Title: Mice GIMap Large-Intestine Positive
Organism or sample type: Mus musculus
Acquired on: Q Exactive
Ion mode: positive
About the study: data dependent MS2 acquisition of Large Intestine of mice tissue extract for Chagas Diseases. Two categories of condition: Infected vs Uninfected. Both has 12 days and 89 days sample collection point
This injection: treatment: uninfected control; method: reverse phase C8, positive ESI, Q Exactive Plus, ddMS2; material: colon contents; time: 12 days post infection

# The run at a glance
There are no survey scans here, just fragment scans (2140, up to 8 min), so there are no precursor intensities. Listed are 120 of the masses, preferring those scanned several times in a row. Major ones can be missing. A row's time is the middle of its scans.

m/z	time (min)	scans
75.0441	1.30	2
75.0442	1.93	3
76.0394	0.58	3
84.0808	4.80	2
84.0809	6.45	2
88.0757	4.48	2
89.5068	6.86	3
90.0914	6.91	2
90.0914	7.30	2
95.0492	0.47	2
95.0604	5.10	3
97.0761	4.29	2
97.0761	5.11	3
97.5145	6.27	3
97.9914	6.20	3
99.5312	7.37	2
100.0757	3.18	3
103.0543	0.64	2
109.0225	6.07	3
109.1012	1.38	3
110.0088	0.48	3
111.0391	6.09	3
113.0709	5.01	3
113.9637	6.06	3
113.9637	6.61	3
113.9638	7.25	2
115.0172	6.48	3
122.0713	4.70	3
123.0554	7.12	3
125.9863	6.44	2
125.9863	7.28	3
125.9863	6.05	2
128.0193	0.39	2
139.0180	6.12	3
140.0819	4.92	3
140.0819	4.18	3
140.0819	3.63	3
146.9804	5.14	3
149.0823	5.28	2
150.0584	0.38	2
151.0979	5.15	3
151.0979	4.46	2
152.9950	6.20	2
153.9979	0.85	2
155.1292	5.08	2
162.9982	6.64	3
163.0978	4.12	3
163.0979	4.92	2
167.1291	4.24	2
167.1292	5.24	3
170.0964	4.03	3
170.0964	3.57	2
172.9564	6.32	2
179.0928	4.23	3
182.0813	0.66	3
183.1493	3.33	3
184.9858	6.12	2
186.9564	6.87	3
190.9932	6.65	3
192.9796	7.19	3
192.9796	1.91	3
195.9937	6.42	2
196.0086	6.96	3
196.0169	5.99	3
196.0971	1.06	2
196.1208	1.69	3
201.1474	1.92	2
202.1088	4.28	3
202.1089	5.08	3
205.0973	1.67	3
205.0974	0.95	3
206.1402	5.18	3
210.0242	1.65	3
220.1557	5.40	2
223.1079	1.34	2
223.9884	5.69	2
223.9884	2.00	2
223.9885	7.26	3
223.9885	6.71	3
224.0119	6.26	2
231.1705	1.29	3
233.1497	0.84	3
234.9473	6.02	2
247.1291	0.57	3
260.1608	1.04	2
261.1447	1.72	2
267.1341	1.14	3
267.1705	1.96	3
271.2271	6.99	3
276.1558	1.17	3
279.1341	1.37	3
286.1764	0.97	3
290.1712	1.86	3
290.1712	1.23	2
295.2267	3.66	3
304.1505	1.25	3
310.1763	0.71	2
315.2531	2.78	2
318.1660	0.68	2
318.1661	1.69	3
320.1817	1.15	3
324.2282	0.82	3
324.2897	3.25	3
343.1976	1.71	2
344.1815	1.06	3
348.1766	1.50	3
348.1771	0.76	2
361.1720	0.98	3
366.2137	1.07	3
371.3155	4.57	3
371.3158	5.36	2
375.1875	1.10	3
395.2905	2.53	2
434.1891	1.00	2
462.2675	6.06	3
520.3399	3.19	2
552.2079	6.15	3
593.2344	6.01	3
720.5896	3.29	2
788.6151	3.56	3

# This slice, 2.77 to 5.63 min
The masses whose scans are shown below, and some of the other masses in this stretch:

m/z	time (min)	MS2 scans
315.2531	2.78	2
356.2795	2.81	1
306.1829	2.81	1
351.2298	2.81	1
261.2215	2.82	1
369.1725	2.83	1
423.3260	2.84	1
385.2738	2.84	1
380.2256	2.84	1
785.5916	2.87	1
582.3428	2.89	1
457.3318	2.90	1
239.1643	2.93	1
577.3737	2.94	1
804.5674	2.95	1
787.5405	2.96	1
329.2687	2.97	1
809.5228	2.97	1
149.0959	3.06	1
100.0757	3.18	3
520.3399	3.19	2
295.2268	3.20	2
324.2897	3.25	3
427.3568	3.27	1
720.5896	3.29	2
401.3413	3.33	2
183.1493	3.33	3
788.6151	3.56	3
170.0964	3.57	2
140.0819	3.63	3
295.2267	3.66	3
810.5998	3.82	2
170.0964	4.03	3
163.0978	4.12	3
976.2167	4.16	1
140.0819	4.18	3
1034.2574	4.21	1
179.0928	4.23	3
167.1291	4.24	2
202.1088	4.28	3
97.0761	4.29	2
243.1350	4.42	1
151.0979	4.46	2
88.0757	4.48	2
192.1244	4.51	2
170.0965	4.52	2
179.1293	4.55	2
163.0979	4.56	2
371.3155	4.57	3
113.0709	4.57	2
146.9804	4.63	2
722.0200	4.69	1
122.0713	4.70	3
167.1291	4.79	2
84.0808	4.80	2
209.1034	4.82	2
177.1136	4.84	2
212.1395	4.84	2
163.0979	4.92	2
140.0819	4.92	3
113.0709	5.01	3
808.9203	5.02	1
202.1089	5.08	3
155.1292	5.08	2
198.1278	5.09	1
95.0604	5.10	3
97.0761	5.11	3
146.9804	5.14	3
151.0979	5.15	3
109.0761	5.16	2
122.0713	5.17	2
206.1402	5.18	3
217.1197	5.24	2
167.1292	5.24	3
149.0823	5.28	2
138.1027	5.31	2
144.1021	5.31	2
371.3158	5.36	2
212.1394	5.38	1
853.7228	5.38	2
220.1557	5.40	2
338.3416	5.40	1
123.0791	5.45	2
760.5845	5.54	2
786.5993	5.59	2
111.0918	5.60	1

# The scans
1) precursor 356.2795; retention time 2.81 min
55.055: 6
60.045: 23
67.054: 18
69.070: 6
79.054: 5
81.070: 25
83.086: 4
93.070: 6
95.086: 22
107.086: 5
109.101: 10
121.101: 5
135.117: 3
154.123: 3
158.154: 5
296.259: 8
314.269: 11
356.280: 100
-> Composition C20H38NO4+; not identified further.
Peak formulas, by exact mass:
55.055: C4H7+
60.045: C2H6NO+
67.054: C5H7+
69.070: C5H9+
79.054: C6H7+
81.070: C6H9+
83.086: C6H11+
93.070: C7H9+
95.086: C7H11+
107.086: C8H11+
109.101: C8H13+
121.101: C9H13+
135.117: C10H15+
154.123: C9H16NO+
158.154: C9H20NO+
296.259: C18H34NO2+ (loss of C2H4O2)
314.269: C18H36NO3+ (loss of C2H2O)
356.280: C20H38NO4+ precursor

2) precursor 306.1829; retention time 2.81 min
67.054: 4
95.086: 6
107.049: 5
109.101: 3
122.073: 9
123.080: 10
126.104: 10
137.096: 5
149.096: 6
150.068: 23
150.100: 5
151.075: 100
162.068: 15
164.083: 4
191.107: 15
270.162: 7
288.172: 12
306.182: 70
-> Tentative composition C19H25NNaO+. This ion alone may not settle the call. Some main peaks are unassigned, so the spectrum may be mixed.

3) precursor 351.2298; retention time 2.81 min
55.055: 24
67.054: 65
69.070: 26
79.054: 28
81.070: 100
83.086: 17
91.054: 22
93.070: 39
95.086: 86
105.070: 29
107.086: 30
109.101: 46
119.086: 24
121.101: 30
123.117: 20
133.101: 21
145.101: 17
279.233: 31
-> By mass alone: 145.101 C11H13+, 133.101 C10H13+, 123.117 C9H15+, 121.101 C9H13+, 119.086 C9H11+, 109.101 C8H13+, 107.086 C8H11+, 105.070 C8H9+, 95.086 C7H11+, 93.070 C7H9+, 91.054 C7H7+, 83.086 C6H11+, 81.070 C6H9+, 79.054 C6H7+, 69.070 C5H9+, 67.054 C5H7+, 55.055 C4H7+. Possible markers: 91.054 (benzyl or tropylium). Tentative formulas, best first: C17H36O5P+ 0.16; C22H32NaO2+ 0.10. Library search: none.

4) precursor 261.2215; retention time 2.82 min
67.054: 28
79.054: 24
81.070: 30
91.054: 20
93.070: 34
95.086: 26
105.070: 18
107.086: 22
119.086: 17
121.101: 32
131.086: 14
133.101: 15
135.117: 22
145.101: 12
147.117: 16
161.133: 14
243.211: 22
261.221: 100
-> Level 4: C18H29O+.
Peak formulas, by exact mass:
67.054: C5H7+
79.054: C6H7+
81.070: C6H9+
91.054: C7H7+
93.070: C7H9+
95.086: C7H11+
105.070: C8H9+
107.086: C8H11+
119.086: C9H11+
121.101: C9H13+
131.086: C10H11+
133.101: C10H13+
135.117: C10H15+
145.101: C11H13+
147.117: C11H15+
161.133: C12H17+
243.211: C18H27+ (loss of H2O)
261.221: C18H29O+ precursor

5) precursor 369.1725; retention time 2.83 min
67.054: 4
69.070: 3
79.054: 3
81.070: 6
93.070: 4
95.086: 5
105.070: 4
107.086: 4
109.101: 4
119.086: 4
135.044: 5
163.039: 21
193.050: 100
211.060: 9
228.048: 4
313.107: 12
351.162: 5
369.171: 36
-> Tentative formulas, best first: C19H29O5S+ 0.74. Assuming C19H29O5S+: fragment formulas: 351.162 C19H27O4S+, 211.060 C10H11O5+, 193.050 C10H9O4+, 163.039 C9H7O3+, 135.044 C8H7O2+, 109.101 C8H13+, 105.070 C8H9+, 95.086 C7H11+, 81.070 C6H9+, 67.054 C5H7+. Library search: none.

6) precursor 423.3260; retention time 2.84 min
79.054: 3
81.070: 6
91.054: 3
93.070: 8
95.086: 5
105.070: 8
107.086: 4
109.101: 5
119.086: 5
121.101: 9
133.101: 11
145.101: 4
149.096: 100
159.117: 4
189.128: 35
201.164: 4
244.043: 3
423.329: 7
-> Composition C29H43O2+; not identified further. Class: Prenol lipids.
Peak formulas, by exact mass:
81.070: C6H9+
93.070: C7H9+
95.086: C7H11+
105.070: C8H9+
107.086: C8H11+
109.101: C8H13+
119.086: C9H11+
121.101: C9H13+
133.101: C10H13+
149.096: C10H13O+
159.117: C12H15+
189.128: C13H17O+
423.329: C29H43O2+ precursor

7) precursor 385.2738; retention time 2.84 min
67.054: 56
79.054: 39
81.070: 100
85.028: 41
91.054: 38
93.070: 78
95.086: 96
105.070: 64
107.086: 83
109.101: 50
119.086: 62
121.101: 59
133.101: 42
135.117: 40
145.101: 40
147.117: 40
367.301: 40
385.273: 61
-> Level 4: C25H37O3+.
Peak formulas, by exact mass:
67.054: C5H7+
79.054: C6H7+
81.070: C6H9+
85.028: C4H5O2+
91.054: C7H7+
93.070: C7H9+
95.086: C7H11+
105.070: C8H9+
107.086: C8H11+
109.101: C8H13+
119.086: C9H11+
121.101: C9H13+
133.101: C10H13+
135.117: C10H15+
145.101: C11H13+
147.117: C11H15+
385.273: C25H37O3+ precursor

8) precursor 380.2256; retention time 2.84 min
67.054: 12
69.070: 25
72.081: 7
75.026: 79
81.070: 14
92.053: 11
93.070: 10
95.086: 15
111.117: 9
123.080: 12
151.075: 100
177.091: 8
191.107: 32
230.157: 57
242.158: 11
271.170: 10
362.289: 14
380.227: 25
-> C21H34NO3S+; most likely C21H33NO3S as [M+H]+. No structure assigned. Class: Benzopyrans.
Peak formulas, by exact mass:
67.054: C5H7+
69.070: C5H9+
72.081: C4H10N+
75.026: C3H7S+
81.070: C6H9+
92.053: C3H10NS+
93.070: C7H9+
95.086: C7H11+
111.117: C8H15+
123.080: C8H11O+
151.075: C9H11O2+
177.091: C11H13O2+
191.107: C12H15O2+
230.157: C12H24NOS+
242.158: C13H24NOS+
271.170: C18H23O2+
380.227: C21H34NO3S+ precursor
Structure candidates for C21H33NO3S [M+H]+, most likely first:
CSCCNC(=O)C(C)CCCC1(C)CCc2cc(O)c(C)c(C)c2O1 (in silico) 0.21
not listed 0.79

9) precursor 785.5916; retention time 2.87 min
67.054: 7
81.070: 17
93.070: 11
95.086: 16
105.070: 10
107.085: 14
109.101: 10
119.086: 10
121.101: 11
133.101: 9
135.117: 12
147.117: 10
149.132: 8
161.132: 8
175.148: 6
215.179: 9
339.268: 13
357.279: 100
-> Composition C48H81O8+; not identified further. Class: Steroids and steroid derivatives.
Peak formulas, by exact mass:
67.054: C5H7+
81.070: C6H9+
93.070: C7H9+
95.086: C7H11+
105.070: C8H9+
107.085: C8H11+
109.101: C8H13+
119.086: C9H11+
121.101: C9H13+
133.101: C10H13+
135.117: C10H15+
147.117: C11H15+
149.132: C11H17+
161.132: C12H17+
175.148: C13H19+
215.179: C16H23+
339.268: C24H35O+
357.279: C24H37O2+

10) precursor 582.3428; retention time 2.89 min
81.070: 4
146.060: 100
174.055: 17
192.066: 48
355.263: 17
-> C34H48NO7+; most likely C34H47NO7 as [M+H]+. No structure assigned. Class: Steroids and steroid derivatives.
Peak formulas, by exact mass:
146.060: C9H8NO+
174.055: C10H8NO2+
192.066: C10H10NO3+
355.263: C24H35O2+
Structure candidates for C34H47NO7 [M+H]+, most likely first:
CC(CCC(=O)O)C1CCC2C3C(O)CC4CC(OC(=O)CC5C(=O)Nc6ccccc65)CCC4(C)C3CC(O)C12C (in silico) 0.17
not listed 0.83

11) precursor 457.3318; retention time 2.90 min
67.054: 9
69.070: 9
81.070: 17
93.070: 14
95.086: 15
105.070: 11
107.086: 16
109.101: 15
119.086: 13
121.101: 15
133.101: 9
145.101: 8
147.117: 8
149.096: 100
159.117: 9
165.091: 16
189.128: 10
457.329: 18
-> Composition C29H45O4+; not identified further. Class: Prenol lipids. A better scan would help confirm this.
Peak formulas, by exact mass:
67.054: C5H7+
69.070: C5H9+
81.070: C6H9+
93.070: C7H9+
95.086: C7H11+
105.070: C8H9+
107.086: C8H11+
109.101: C8H13+
119.086: C9H11+
121.101: C9H13+
133.101: C10H13+
145.101: C11H13+
147.117: C11H15+
149.096: C10H13O+
159.117: C12H15+
165.091: C10H13O2+
189.128: C13H17O+
457.329: C29H45O4+ precursor

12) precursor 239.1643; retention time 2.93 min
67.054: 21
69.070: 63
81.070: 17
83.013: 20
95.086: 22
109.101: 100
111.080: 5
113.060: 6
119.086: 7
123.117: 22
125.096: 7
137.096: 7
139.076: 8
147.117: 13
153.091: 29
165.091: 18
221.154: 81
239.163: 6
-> Composition C14H23O3+; not identified further.
Peak formulas, by exact mass:
67.054: C5H7+
69.070: C5H9+
81.070: C6H9+
83.013: C4H3O2+
95.086: C7H11+
109.101: C8H13+
111.080: C7H11O+
113.060: C6H9O2+
119.086: C9H11+
123.117: C9H15+
125.096: C8H13O+
137.096: C9H13O+
139.076: C8H11O2+
147.117: C11H15+ (loss of C3H8O3)
153.091: C9H13O2+ (loss of C5H10O)
165.091: C10H13O2+ (loss of C4H10O)
221.154: C14H21O2+ (loss of H2O)
239.163: C14H23O3+ precursor

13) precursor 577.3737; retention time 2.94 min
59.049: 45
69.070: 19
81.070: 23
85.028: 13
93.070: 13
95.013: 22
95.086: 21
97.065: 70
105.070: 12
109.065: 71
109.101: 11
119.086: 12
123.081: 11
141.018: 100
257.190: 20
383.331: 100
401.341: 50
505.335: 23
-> C33H53O8+; most likely C33H52O8 as [M+H]+. No structure assigned. Class: Steroids and steroid derivatives.
Peak formulas, by exact mass:
59.049: C3H7O+
69.070: C5H9+
81.070: C6H9+
85.028: C4H5O2+
93.070: C7H9+
95.013: C5H3O2+
95.086: C7H11+
97.065: C6H9O+
105.070: C8H9+
109.065: C7H9O+
109.101: C8H13+
119.086: C9H11+
123.081: C8H11O+
141.018: C6H5O4+
257.190: C18H25O+
383.331: C27H43O+
401.341: C27H45O2+

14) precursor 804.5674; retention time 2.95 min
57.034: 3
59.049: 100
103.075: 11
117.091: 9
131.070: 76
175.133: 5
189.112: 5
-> Tentative composition C39H82NO15+.
Peak formulas, by exact mass:
59.049: C3H7O+
103.075: C5H11O2+
117.091: C6H13O2+
131.070: C6H11O3+
175.133: C9H19O3+
189.112: C9H17O4+
Structure candidates for C39H78O15 [M+NH4]+, most likely first:
CC(O)COC(C)COC(C)COC(C)COC(C)COC(C)COC(C)COC(C)COC(C)COC(C)COC(C)COC(C)COC(C)C(=O)O (in silico) 0.11
CC(O)COC(C)COC(C)COC(C)COC(C)COC(C)COC(C)COC(C)COC(C)COC(C)COC(C)COC(C)COCCC(=O)O 0.06
not listed 0.83

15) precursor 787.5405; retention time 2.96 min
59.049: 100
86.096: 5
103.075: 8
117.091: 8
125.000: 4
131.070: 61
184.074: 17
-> By mass alone: 131.070 C6H11O3+, 117.091 C6H13O2+, 103.075 C5H11O2+, 86.096 C5H12N+, 59.049 C3H7O+. No confident formula. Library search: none.

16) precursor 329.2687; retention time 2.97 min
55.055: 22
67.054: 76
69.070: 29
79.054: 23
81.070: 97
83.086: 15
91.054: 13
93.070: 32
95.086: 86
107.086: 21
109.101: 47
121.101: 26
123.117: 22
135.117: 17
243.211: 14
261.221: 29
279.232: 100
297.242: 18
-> C19H37O4+; most likely C19H36O4 as [M+H]+. No structure assigned.
Peak formulas, by exact mass:
55.055: C4H7+
67.054: C5H7+
69.070: C5H9+
79.054: C6H7+
81.070: C6H9+
83.086: C6H11+
91.054: C7H7+
93.070: C7H9+
95.086: C7H11+
107.086: C8H11+
109.101: C8H13+
121.101: C9H13+
123.117: C9H15+
135.117: C10H15+
243.211: C18H27+
261.221: C18H29O+
279.232: C18H31O2+
297.242: C18H33O3+ (loss of CH4O)

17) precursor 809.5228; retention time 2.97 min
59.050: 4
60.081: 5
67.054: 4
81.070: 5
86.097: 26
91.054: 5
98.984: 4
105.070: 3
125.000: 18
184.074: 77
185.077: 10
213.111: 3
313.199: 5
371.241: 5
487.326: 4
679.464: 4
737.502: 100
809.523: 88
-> By mass alone: 86.097 C5H12N+, 81.070 C6H9+, 60.081 C3H10N+. No confident formula. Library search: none.

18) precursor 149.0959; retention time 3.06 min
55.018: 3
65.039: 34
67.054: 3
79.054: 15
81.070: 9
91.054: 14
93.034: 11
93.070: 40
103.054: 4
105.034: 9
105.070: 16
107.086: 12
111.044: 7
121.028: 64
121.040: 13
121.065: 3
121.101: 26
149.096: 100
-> Composition C10H13O+; not identified further.
Peak formulas, by exact mass:
55.018: C3H3O+ (loss of C7H10)
65.039: C5H5+ (loss of C5H8O)
67.054: C5H7+ (loss of C5H6O)
79.054: C6H7+ (loss of C4H6O)
81.070: C6H9+ (loss of C4H4O)
91.054: C7H7+ (loss of C3H6O)
93.034: C6H5O+ (loss of C4H8)
93.070: C7H9+ (loss of C3H4O)
103.054: C8H7+ (loss of C2H6O)
105.034: C7H5O+ (loss of C3H8)
105.070: C8H9+ (loss of C2H4O)
107.086: C8H11+ (loss of C2H2O)
121.065: C8H9O+ (loss of C2H4)
121.101: C9H13+ (loss of CO)
149.096: C10H13O+ precursor

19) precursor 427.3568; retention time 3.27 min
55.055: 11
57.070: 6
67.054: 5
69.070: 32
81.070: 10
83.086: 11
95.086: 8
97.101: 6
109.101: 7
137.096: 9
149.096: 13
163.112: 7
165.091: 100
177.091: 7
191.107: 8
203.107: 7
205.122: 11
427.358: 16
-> C29H47O2+; most likely C29H46O2 as [M+H]+. No structure assigned. Class: Prenol lipids.
Peak formulas, by exact mass:
55.055: C4H7+
57.070: C4H9+
67.054: C5H7+
69.070: C5H9+
81.070: C6H9+
83.086: C6H11+
95.086: C7H11+
97.101: C7H13+
109.101: C8H13+
137.096: C9H13O+
149.096: C10H13O+
163.112: C11H15O+
165.091: C10H13O2+
177.091: C11H13O2+
191.107: C12H15O2+
203.107: C13H15O2+
205.122: C13H17O2+
427.358: C29H47O2+ precursor
Structure candidates for C29H46O2 [M+H]+, most likely first:
CC(C)=CCCC(C)=CCCC(C)CCCC1(C)CCc2c(C)c(O)c(C)c(C)c2O1 0.49
not listed 0.51

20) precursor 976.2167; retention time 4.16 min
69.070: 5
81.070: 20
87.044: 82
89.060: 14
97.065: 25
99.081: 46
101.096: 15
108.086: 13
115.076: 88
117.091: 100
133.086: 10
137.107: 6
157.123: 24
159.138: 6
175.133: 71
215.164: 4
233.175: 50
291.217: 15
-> By mass alone: 159.138 C9H19O2+, 157.123 C9H17O2+, 137.107 C8H13N2+, 133.086 C6H13O3+, 117.091 C6H13O2+, 115.076 C6H11O2+, 101.096 C6H13O+, 99.081 C6H11O+, 97.065 C6H9O+, 89.060 C4H9O2+, 87.044 C4H7O2+, 81.070 C6H9+, 69.070 C5H9+. No confident formula. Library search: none.

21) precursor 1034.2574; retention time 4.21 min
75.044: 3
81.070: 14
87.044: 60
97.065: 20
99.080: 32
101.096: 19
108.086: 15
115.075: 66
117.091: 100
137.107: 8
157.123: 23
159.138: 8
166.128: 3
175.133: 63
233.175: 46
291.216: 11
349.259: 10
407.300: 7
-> By mass alone: 159.138 C9H19O2+, 157.123 C9H17O2+, 137.107 C8H13N2+, 117.091 C6H13O2+, 115.075 C6H11O2+, 101.096 C6H13O+, 99.080 C6H11O+, 97.065 C6H9O+, 87.044 C4H7O2+, 81.070 C6H9+. No confident formula. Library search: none.

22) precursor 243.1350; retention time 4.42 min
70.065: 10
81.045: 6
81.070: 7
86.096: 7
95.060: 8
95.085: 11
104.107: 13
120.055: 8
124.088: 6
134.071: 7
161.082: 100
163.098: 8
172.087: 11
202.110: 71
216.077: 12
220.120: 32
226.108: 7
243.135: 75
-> Tentative composition C12H15N6+.
Peak formulas, by exact mass:
70.065: C4H8N+
81.045: C4H5N2+
81.070: C6H9+
95.060: C5H7N2+
95.085: C7H11+
120.055: C6H6N3+
124.088: C6H10N3+
134.071: C7H8N3+
161.082: C8H9N4+ (loss of C4H6N2)
163.098: C8H11N4+ (loss of C4H4N2)
172.087: C10H10N3+ (loss of C2H5N3)
202.110: C10H12N5+ (loss of C2H3N)
226.108: C12H12N5+ (loss of NH3)
243.135: C12H15N6+ precursor

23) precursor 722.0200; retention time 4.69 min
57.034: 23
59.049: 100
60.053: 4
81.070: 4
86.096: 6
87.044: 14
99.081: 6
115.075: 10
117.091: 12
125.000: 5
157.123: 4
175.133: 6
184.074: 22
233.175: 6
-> By mass alone: 117.091 C6H13O2+, 115.075 C6H11O2+, 99.081 C6H11O+, 87.044 C4H7O2+, 86.096 C5H12N+, 59.049 C3H7O+, 57.034 C3H5O+. No confident formula. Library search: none.

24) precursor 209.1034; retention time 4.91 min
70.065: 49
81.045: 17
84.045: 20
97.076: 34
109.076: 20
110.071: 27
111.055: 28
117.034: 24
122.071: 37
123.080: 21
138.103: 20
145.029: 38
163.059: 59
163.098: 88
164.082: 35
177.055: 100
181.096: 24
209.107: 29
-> Composition C9H13N4O2+; not identified further.
Peak formulas, by exact mass:
70.065: C4H8N+
81.045: C4H5N2+
84.045: C4H6NO+
97.076: C5H9N2+
109.076: C6H9N2+
110.071: C5H8N3+ (loss of C4H5NO2)
111.055: C5H7N2O+ (loss of C4H6N2O)
122.071: C6H8N3+ (loss of C3H5NO2)
138.103: C7H12N3+ (loss of C2HNO2)
163.098: C8H11N4+ (loss of CH2O2)
164.082: C8H10N3O+ (loss of CH3NO)
Structure candidates for C9H14N4O3 [M+H-H2O]+, most likely first:
Carnosine, NCCC(=O)NC(Cc1cnc[nH]1)C(=O)O 0.22
not listed 0.78

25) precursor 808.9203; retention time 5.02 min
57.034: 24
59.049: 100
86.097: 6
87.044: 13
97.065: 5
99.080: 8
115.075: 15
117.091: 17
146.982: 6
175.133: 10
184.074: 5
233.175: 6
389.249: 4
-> By mass alone: 117.091 C6H13O2+, 115.075 C6H11O2+, 99.080 C6H11O+, 87.044 C4H7O2+, 86.097 C5H12N+, 59.049 C3H7O+, 57.034 C3H5O+. No confident formula. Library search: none.

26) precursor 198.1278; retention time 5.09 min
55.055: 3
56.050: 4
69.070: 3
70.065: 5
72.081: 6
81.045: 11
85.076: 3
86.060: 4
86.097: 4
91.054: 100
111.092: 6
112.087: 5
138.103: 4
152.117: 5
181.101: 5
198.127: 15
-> Tentative composition C14H16N+. The call may need more than this one scan.
Peak formulas, by exact mass:
70.065: C4H8N+
72.081: C4H10N+
91.054: C7H7+
181.101: C14H13+ (loss of NH3)
198.127: C14H16N+ precursor

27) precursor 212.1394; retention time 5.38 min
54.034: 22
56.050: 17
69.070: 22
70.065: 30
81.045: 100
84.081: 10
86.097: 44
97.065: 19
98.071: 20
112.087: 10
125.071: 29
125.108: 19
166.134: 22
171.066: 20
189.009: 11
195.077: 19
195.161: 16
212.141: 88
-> C10H18N3O2+; most likely C10H17N3O2 as [M+H]+. No structure assigned. Class: Carboxylic acids and derivatives.
Peak formulas, by exact mass:
54.034: C3H4N+
56.050: C3H6N+
69.070: C5H9+
70.065: C4H8N+
81.045: C4H5N2+
84.081: C5H10N+
86.097: C5H12N+
97.065: C6H9O+
98.071: C4H8N3+
112.087: C5H10N3+
125.071: C6H9N2O+ (loss of C4H9NO)
125.108: C7H13N2+ (loss of C3H5NO2)
166.134: C9H16N3+ (loss of CH2O2)
212.141: C10H18N3O2+ precursor

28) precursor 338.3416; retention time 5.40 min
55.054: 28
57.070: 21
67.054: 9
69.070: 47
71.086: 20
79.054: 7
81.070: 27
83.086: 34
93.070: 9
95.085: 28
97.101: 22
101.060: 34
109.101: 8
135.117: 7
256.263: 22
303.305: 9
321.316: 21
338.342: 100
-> Tentatively the lipid FA 22:1 amide (C22H43NO, [M+H]+).
Peak formulas, by exact mass:
55.054: C4H7+
57.070: C4H9+
67.054: C5H7+
69.070: C5H9+
71.086: C5H11+
79.054: C6H7+
81.070: C6H9+
83.086: C6H11+
93.070: C7H9+
95.085: C7H11+
97.101: C7H13+
109.101: C8H13+
135.117: C10H15+
256.263: C16H34NO+ (loss of C6H10)
303.305: C22H39+ (loss of H2O + NH3)
321.316: C22H41O+ (loss of NH3)
338.342: C22H44NO+ precursor

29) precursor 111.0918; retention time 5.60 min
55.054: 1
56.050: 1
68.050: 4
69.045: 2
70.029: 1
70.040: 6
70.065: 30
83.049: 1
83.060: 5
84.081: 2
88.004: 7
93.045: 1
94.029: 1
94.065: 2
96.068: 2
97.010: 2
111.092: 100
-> Composition C6H11N2+; not identified further.
Peak formulas, by exact mass:
56.050: C3H6N+ (loss of C3H5N)
68.050: C4H6N+ (loss of C2H5N)
69.045: C3H5N2+ (loss of C3H6)
70.065: C4H8N+ (loss of C2H3N)
83.060: C4H7N2+ (loss of C2H4)
84.081: C5H10N+ (loss of HCN)
94.065: C6H8N+ (loss of NH3)
111.092: C6H11N2+ precursor

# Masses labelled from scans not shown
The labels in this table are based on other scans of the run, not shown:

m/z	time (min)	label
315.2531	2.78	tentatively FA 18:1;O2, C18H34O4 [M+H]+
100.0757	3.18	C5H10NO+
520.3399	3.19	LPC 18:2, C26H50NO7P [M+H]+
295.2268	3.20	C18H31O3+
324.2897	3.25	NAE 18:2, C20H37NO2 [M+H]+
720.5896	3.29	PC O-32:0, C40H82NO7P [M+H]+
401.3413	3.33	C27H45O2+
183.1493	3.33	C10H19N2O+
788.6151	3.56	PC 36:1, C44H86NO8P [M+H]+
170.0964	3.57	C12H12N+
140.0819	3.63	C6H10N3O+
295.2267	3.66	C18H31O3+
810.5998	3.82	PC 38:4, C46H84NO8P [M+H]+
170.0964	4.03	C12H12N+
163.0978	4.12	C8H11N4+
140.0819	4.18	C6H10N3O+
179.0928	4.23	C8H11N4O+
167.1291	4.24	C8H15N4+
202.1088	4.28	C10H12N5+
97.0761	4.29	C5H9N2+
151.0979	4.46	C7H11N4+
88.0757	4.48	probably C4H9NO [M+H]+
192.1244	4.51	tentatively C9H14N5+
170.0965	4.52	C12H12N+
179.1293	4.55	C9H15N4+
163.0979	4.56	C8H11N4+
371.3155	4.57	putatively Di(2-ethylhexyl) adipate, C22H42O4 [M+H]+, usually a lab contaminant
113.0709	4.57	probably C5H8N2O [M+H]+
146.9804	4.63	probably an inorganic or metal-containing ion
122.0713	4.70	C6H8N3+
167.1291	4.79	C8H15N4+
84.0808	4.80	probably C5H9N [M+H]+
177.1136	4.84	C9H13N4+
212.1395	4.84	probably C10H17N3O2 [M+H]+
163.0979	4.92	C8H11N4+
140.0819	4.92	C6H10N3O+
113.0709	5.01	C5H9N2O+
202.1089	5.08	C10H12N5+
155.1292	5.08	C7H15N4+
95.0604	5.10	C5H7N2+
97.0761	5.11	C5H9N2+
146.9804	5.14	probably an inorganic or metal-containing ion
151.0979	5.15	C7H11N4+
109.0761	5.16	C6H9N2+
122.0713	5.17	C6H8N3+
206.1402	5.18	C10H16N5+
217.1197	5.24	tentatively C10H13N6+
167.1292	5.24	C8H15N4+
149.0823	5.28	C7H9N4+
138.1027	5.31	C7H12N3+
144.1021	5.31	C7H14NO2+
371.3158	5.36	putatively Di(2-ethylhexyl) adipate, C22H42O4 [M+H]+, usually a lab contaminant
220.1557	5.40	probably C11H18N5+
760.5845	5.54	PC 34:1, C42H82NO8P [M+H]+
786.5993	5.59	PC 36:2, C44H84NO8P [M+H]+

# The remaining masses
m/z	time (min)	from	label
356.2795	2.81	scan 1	C20H38NO4+
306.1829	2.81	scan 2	tentatively C19H25NNaO+ (the spectrum may be mixed)
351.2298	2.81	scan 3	unassigned
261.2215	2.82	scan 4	C18H29O+
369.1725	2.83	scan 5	unassigned
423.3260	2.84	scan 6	C29H43O2+
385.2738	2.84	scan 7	C25H37O3+
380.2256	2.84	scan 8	probably C21H33NO3S [M+H]+
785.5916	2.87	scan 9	C48H81O8+
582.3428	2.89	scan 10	probably C34H47NO7 [M+H]+
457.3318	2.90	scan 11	probably C29H45O4+
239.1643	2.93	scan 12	C14H23O3+
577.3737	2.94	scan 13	probably C33H52O8 [M+H]+
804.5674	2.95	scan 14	tentatively C39H82NO15+
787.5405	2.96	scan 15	unassigned
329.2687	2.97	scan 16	probably C19H36O4 [M+H]+
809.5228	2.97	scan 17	unassigned
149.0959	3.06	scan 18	C10H13O+
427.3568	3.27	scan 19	probably C29H46O2 [M+H]+
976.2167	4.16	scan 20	unassigned
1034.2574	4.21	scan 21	unassigned
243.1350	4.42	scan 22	tentatively C12H15N6+
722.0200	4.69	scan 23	unassigned
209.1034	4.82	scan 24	C9H13N4O2+
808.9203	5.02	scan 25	unassigned
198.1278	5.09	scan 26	tentatively C14H16N+
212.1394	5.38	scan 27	probably C10H17N3O2 [M+H]+
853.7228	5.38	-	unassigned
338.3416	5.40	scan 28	tentatively FA 22:1 amide, C22H43NO [M+H]+, usually a lab contaminant
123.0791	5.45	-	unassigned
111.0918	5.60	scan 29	C6H11N2+